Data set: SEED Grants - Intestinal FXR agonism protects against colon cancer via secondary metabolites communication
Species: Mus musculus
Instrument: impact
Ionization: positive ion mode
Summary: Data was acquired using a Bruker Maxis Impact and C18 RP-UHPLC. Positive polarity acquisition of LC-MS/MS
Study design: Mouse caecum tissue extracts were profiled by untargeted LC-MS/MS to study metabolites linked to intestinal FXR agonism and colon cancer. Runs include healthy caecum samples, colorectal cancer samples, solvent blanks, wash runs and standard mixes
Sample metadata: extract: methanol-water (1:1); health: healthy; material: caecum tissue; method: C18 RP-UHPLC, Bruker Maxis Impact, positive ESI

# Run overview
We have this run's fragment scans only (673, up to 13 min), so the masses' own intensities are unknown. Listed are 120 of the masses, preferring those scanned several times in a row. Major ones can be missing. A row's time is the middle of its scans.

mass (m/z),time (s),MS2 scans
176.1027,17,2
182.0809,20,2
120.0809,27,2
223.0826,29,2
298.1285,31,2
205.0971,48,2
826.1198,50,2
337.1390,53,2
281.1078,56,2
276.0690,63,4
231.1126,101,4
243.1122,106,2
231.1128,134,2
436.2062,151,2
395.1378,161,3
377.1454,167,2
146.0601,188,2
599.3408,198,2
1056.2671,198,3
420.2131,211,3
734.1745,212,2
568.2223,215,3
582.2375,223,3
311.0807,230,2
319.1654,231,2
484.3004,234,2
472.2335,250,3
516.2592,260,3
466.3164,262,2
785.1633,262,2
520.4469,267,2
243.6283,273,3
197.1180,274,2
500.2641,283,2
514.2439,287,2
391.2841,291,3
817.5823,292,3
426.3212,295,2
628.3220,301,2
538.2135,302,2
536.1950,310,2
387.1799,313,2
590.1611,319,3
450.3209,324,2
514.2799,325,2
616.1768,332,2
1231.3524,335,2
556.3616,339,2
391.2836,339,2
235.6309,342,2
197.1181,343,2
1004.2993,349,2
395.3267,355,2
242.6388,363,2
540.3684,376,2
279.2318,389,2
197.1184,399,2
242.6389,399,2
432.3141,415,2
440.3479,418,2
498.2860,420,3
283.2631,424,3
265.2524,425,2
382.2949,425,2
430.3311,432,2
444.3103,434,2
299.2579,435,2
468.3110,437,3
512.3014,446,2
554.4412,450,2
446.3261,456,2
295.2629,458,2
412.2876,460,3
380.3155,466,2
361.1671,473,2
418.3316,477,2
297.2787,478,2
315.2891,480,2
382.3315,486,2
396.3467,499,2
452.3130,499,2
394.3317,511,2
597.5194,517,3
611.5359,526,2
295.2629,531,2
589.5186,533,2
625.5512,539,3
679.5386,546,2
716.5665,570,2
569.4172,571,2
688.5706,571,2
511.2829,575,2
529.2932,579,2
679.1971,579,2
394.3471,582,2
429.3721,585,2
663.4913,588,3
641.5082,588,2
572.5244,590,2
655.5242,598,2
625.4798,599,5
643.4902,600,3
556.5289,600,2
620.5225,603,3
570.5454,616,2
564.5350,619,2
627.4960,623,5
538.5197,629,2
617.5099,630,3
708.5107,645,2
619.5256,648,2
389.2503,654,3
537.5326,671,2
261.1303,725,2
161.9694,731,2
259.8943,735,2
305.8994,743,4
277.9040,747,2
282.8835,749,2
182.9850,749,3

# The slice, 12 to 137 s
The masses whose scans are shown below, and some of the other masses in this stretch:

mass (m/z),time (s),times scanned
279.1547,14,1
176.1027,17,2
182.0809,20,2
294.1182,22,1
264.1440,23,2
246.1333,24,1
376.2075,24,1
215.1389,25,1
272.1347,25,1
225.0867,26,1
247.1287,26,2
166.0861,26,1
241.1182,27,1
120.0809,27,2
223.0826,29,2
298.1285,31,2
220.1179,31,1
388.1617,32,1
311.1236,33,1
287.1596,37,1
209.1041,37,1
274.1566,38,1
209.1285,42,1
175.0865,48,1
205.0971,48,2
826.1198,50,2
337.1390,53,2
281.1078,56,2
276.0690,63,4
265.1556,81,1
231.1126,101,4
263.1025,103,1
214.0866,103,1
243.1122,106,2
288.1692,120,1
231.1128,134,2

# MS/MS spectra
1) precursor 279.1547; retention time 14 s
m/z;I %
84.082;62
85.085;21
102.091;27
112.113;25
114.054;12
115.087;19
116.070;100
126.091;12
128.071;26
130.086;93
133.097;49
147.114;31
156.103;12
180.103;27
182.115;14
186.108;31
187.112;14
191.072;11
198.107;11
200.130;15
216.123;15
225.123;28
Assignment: Ion C11H23N2O6+, likely [M+H]+ of C11H22N2O6; structure open. Confidence 0.92. Likely class: Carboxylic acids and derivatives.
Candidates for C11H22N2O6 [M+H]+, with the chance of each:
  NC(CCCCNCC(=O)C(O)C(O)CO)C(=O)O, p=0.33
  NC(CCCCNCC1(O)OCC(O)C1O)C(=O)O, p=0.26
  not listed, p=0.41
Peak formulas, by exact mass:
  225.123 C11H17N2O3+
  216.123 C10H18NO4+
  180.103 C10H14NO2+
  156.103 C8H14NO2+
  133.097 C5H13N2O2+
  130.086 C6H12NO2+
  128.071 C6H10NO2+
  126.091 C7H12NO+
  116.070 C5H10NO2+
  115.087 C5H11N2O+
  102.091 C5H12NO+

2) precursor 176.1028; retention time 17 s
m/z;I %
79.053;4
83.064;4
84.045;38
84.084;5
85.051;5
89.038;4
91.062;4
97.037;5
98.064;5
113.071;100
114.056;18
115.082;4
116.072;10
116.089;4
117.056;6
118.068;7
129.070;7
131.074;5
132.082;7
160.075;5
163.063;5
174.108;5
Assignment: Ion C6H14N3O3+, likely [M+H]+ of C6H13N3O3; structure open. Confidence 0.82. Likely class: Carboxylic acids and derivatives.
Candidates for C6H13N3O3 [M+H]+, with the chance of each:
  Citrulline, NC(=O)NCCCC(N)C(=O)O, p=0.07
  2-amino-6-hydrazinyl-5-oxohexanoic acid, NNCC(=O)CCC(N)C(=O)O, p=0.04
  not listed, p=0.89
Peak formulas, by exact mass:
  116.072 C5H10NO2+
  114.056 C5H8NO2+
  113.071 C5H9N2O+

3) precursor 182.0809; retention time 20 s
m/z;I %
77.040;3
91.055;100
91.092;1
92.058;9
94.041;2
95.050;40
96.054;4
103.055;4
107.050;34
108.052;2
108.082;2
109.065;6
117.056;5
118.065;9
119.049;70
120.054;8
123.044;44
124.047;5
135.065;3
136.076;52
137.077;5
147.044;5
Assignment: Putatively Tyrosine (C9H11NO3, [M+H]+): NC(Cc1ccc(O)cc1)C(=O)O. Compound class: Carboxylic acids and derivatives.
Peak formulas, by exact mass:
  147.044 C9H7O2+
  136.076 C8H10NO+ tyrosine immonium
  123.044 C7H7O2+
  119.049 C8H7O+
  109.065 C7H9O+ (piece *Cc1ccc(O)cc1)
  108.082 C7H10N+
  107.050 C7H7O+ hydroxybenzyl
  95.050 C6H7O+ (piece *c1ccc(O)cc1)
  91.055 C7H7+ benzyl/tropylium

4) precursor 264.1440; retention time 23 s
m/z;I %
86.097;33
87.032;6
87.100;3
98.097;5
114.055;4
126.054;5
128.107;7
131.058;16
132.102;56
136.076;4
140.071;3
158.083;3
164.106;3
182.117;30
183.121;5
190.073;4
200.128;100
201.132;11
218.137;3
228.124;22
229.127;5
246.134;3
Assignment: Ion C11H22NO6+, likely [M+H]+ of C11H21NO6; structure open. Confidence 0.97. Likely class: Carboxylic acids and derivatives.
Candidates for C11H21NO6 [M+H]+, with the chance of each:
  CC(C)CC(NCC(=O)C(O)C(O)CO)C(=O)O, p=0.19
  CC(C)CC(NCC1(O)OCC(O)C1O)C(=O)O (in silico), p=0.16
  not listed, p=0.65
Peak formulas, by exact mass:
  228.124 C11H18NO4+
  200.128 C10H18NO3+
  182.117 C10H16NO2+
  132.102 C6H14NO2+
  128.107 C7H14NO+
  126.054 C6H8NO2+
  98.097 C6H12N+

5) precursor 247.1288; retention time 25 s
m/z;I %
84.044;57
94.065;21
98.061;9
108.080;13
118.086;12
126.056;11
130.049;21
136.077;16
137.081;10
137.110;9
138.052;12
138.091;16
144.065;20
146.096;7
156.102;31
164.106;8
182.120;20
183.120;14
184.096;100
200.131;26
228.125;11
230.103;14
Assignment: Ion C10H19N2O5+, likely [M+H]+ of C10H18N2O5; structure open. Confidence 0.78. Likely class: Carboxylic acids and derivatives.
Candidates for C10H18N2O5 [M+H]+, with the chance of each:
  gamma-glutamylvaline, CC(C)C(NC(=O)CCC(N)C(=O)O)C(=O)O, p=0.40
  2-amino-5-[[(1S)-1-carboxybutyl]amino]-5-oxopentanoic acid, CCCC(NC(=O)CCC(N)C(=O)O)C(=O)O, p=0.04
  not listed, p=0.56
Peak formulas, by exact mass:
  184.096 C9H14NO3+
  156.102 C8H14NO2+
  144.065 C6H10NO3+
  138.091 C8H12NO+
  137.081 C5H13O4+
  118.086 C5H12NO2+
  108.080 C7H10N+
  98.061 C5H8NO+
  94.065 C6H8N+
  84.044 C4H6NO+

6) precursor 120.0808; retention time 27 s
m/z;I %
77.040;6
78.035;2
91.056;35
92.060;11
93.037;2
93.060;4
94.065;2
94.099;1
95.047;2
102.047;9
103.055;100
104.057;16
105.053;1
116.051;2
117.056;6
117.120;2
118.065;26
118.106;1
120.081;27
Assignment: Ion formula C8H10N+; adduct and structure open. A better scan would help confirm this. Confidence 0.98.
Peak formulas, by exact mass:
  120.081 C8H10N+ precursor
  103.055 C8H7+

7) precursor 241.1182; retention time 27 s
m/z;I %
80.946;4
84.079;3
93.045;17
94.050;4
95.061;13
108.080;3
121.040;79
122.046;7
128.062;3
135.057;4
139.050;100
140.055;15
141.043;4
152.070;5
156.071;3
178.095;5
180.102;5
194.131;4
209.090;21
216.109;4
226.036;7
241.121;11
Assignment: Ion C11H17N2O4+, likely [M+H]+ of C11H16N2O4; structure open. Confidence 0.92.
Peak formulas, by exact mass:
  180.102 C10H14NO2+
  152.070 C8H10NO2+
  139.050 C6H7N2O2+
  121.040 C6H5N2O+
  95.061 C5H7N2+
  93.045 C5H5N2+

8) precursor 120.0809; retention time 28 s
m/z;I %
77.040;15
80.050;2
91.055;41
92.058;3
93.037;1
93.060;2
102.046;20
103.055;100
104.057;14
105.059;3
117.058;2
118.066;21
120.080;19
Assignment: Ion formula C8H10N+; adduct and structure open. Confidence 1.00.
Peak formulas, by exact mass:
  120.080 C8H10N+ precursor
  103.055 C8H7+
  102.046 C8H6+•

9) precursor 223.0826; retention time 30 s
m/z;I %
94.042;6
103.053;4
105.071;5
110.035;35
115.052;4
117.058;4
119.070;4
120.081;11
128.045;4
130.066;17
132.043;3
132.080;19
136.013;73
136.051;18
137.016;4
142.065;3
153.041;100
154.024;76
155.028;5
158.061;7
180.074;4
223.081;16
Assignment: Ion C9H11N4O3+, likely [M+H]+ of C9H10N4O3; structure open. Confidence 0.97. Likely class: Imidazopyrimidines.
Peak formulas, by exact mass:
  223.081 C9H11N4O3+ precursor
  154.024 C5H4N3O3+
  153.041 C5H5N4O2+
  136.051 C6H6N3O+
  128.045 C4H6N3O2+
  120.081 C8H10N+
  110.035 C4H4N3O+

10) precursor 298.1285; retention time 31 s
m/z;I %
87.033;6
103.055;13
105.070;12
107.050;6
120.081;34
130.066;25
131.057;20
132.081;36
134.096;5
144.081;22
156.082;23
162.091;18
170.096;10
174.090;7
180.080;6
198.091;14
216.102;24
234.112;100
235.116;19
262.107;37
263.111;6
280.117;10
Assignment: Ion C14H20NO6+, likely [M+H]+ of C14H19NO6; structure open. Confidence 0.99. Likely class: Carboxylic acids and derivatives.
Candidates for C14H19NO6 [M+H]+, with the chance of each:
  O=C(O)C(Cc1ccccc1)NCC1(O)OCC(O)C1O, p=0.28
  O=CC(NC(Cc1ccccc1)C(=O)O)C(O)C(O)CO (in silico), p=0.05
  O=C(O)C(Cc1ccccc1)N=CC(O)C(O)C(O)CO (in silico), p=0.03
  not listed, p=0.64
Peak formulas, by exact mass:
  280.117 C14H18NO5+
  262.107 C14H16NO4+
  234.112 C13H16NO3+
  216.102 C13H14NO2+
  198.091 C13H12NO+
  180.080 C13H10N+
  170.096 C12H12N+
  162.091 C10H12NO+
  156.082 C11H10N+
  144.081 C10H10N+
  134.096 C9H12N+
  132.081 C9H10N+
  130.066 C9H8N+
  120.081 C8H10N+
  107.050 C7H7O+
  105.070 C8H9+
  103.055 C8H7+

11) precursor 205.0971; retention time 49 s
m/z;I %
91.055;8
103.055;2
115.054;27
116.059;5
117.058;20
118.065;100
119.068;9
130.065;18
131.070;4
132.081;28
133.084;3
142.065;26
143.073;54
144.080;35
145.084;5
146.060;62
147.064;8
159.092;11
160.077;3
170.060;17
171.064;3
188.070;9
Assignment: [M+H]+, C11H12N2O2, NC(Cc1c[nH]c2ccccc12)C(=O)O, Tryptophan [level 2]. Belongs to Organoheterocyclic compounds > Indoles and derivatives.
Peak formulas, by exact mass:
  188.070 C11H10NO2+
  170.060 C11H8NO+
  159.092 C10H11N2+ tryptophan immonium
  146.060 C9H8NO+
  144.080 C10H10N+
  143.073 C10H9N+•
  142.065 C10H8N+
  132.081 C9H10N+ (piece *Cc1c[nH]c2ccccc12)
  130.065 C9H8N+ indolylmethyl (quinolinium)
  118.065 C8H8N+ (piece *c1c[nH]c2ccccc12)
  117.058 C8H7N+•
  115.054 C9H7+
  91.055 C7H7+

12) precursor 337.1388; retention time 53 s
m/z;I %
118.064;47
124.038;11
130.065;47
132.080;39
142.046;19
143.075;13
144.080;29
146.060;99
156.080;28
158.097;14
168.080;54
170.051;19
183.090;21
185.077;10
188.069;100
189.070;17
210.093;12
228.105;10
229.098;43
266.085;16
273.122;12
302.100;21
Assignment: Ion C16H21N2O6+, likely [M+H]+ of C16H20N2O6; structure open. Confidence 0.93.
Peak formulas, by exact mass:
  273.122 C15H17N2O3+
  229.098 C13H13N2O2+
  185.077 C4H13N2O6+
  158.097 C11H12N+
  156.080 C11H10N+
  146.060 C9H8NO+
  144.080 C10H10N+
  132.080 C9H10N+
  130.065 C9H8N+
  124.038 C6H6NO2+

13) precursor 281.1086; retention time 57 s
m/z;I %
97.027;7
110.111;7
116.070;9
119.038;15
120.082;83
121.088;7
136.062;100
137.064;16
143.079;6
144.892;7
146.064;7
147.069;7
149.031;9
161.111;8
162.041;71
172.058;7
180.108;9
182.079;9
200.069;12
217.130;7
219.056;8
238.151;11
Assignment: Small ions: 162.041 C6H4N5O+, 136.062 C5H6N5+, 116.070 C5H10NO2+. Often a marker: 136.062 (protonated adenine); isomers are possible.

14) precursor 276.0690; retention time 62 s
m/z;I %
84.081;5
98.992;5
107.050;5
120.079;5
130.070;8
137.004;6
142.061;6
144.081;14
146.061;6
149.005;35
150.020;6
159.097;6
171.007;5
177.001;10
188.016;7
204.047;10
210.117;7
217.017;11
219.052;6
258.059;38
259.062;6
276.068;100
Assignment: Ion formula probably C14H14NO3S+. A better scan would help confirm this.

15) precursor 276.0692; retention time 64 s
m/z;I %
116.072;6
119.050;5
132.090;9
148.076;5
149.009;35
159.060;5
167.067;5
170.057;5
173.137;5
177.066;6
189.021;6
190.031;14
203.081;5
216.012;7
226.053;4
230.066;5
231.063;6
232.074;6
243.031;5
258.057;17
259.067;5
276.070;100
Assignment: Ion formula probably C14H14NO3S+. A better scan would help confirm this.

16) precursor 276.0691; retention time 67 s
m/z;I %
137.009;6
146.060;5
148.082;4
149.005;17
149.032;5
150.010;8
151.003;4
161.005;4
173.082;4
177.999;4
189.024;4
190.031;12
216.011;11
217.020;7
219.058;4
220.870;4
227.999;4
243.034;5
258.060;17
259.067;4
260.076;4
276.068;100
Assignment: Ion formula C14H14NO3S+; adduct and structure open. A better scan would help confirm this.

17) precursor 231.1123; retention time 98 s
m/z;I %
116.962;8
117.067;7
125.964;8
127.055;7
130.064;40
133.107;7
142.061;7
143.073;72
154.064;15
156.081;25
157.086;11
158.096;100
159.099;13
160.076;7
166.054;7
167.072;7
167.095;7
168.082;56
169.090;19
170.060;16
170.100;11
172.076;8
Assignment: [M+H]+ of C13H14N2O2, probably Tetrahydroharman-3-carboxylic acid, CC1NC(C(=O)O)Cc2c1[nH]c1ccccc21. Confidence 0.80. Likely class: Harmala alkaloids. A better scan would help confirm this.
Candidates for C13H14N2O2 [M+H]+, with the chance of each:
  Tetrahydroharman-3-carboxylic acid, CC1NC(C(=O)O)Cc2c1[nH]c1ccccc21, p=0.80
  not listed, p=0.20
Peak formulas, by exact mass:
  172.076 C11H10NO+
  170.060 C11H8NO+
  160.076 C10H10NO+
  158.096 C11H12N+
  156.081 C11H10N+
  143.073 C10H9N+•

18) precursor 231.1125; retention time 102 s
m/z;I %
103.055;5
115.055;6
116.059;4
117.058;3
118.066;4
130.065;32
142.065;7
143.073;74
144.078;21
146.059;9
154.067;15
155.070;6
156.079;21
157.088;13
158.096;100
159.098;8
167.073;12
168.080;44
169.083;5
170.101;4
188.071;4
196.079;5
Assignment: C13H14N2O2, seen as [M+H]+. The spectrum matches Tetrahydroharman-3-carboxylic acid, [nH]1c2c(c3ccccc13)CC(C(=O)O)NC2C (MSI level 2). Class: Alkaloids and derivatives > Harmala alkaloids.
Peak formulas, by exact mass:
  168.080 C12H10N+
  167.073 C12H9N+•
  158.096 C11H12N+
  157.088 C11H11N+•
  146.059 C9H8NO+
  143.073 C10H9N+•
  142.065 C10H8N+
  130.065 C9H8N+ indolylmethyl (quinolinium)
  118.066 C8H8N+

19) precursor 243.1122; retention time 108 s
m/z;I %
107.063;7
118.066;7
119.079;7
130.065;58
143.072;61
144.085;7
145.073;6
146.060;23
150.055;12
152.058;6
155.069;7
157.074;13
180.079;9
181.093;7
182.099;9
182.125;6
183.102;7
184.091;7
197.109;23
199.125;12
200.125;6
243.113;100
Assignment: Ion C14H15N2O2+, likely [M+H]+ of C14H14N2O2; structure open. Confidence 0.80.
Peak formulas, by exact mass:
  243.113 C14H15N2O2+ precursor
  152.058 C7H8N2O2+•
  150.055 C8H8NO2+
  146.060 C9H8NO+
  143.072 C10H9N+•
  130.065 C9H8N+
  118.066 C8H8N+

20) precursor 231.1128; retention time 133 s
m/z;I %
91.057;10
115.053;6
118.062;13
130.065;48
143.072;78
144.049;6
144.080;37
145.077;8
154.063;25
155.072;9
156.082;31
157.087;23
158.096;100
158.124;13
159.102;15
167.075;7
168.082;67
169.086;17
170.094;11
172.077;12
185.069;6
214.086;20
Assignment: Ion formula C13H15N2O2+; adduct and structure open. A better scan would help confirm this.

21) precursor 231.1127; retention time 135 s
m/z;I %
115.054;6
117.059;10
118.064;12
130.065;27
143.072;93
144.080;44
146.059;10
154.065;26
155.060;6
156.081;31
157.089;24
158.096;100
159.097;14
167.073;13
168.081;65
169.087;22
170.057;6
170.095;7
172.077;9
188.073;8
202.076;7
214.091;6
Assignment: Tetrahydroharman-3-carboxylic acid, CC1NC(C(=O)O)Cc2c1[nH]c1ccccc21 or a close isomer (C13H14N2O2, [M+H]+). Confidence 0.93. Likely class: Harmala alkaloids.
Candidates for C13H14N2O2 [M+H]+, with the chance of each:
  Tetrahydroharman-3-carboxylic acid, CC1NC(C(=O)O)Cc2c1[nH]c1ccccc21, p=0.36
  CC1c2c([nH]c3ccccc23)CNC1C(=O)O, p=0.04
  not listed, p=0.60
Peak formulas, by exact mass:
  168.081 C12H10N+
  167.073 C12H9N+•
  158.096 C11H12N+
  157.089 C11H11N+•
  156.081 C11H10N+
  155.060 C10H7N2+
  154.065 C11H8N+
  144.080 C10H10N+
  143.072 C10H9N+•
  130.065 C9H8N+
  115.054 C9H7+

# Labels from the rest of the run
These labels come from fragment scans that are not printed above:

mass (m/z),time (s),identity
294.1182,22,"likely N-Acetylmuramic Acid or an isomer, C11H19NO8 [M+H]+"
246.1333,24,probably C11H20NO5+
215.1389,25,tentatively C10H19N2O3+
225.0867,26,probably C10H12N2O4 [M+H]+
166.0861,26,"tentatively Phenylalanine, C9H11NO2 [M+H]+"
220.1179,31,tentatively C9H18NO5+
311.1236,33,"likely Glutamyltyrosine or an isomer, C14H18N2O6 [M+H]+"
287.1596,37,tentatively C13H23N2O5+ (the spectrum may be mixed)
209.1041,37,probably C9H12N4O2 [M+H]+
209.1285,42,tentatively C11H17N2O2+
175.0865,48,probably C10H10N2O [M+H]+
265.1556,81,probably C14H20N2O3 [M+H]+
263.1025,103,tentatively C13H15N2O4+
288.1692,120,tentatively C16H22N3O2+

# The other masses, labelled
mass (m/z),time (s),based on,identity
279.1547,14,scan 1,probably C11H22N2O6 [M+H]+
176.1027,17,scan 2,probably C6H13N3O3 [M+H]+
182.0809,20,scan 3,"putatively Tyrosine, C9H11NO3 [M+H]+"
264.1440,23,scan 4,probably C11H21NO6 [M+H]+
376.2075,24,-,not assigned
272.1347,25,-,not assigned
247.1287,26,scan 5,probably C10H18N2O5 [M+H]+
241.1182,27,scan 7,probably C11H16N2O4 [M+H]+
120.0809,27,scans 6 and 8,probably C8H10N+
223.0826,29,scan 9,probably C9H10N4O3 [M+H]+
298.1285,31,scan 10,probably C14H19NO6 [M+H]+
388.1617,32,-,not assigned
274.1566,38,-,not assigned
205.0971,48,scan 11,"putatively Tryptophan, C11H12N2O2 [M+H]+"
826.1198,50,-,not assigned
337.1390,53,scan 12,probably C16H20N2O6 [M+H]+
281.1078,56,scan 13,not assigned
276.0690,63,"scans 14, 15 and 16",tentatively C14H14NO3S+
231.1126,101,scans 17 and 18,"likely Tetrahydroharman-3-carboxylic acid, C13H14N2O2 [M+H]+"
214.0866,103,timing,probably [M+H-NH3]+ of the molecule that gives 231.1126 (likely Tetrahydroharman-3-carboxylic acid)
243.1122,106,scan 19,probably C14H14N2O2 [M+H]+
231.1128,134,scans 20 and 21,"Tetrahydroharman-3-carboxylic acid or an isomer, C13H14N2O2 [M+H]+"

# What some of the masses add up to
- At 101 s, 2 masses probably come from one molecule, likely Tetrahydroharman-3-carboxylic acid (C13H14N2O2): 231.1126 [M+H]+ and 214.0866 [M+H-NH3]+.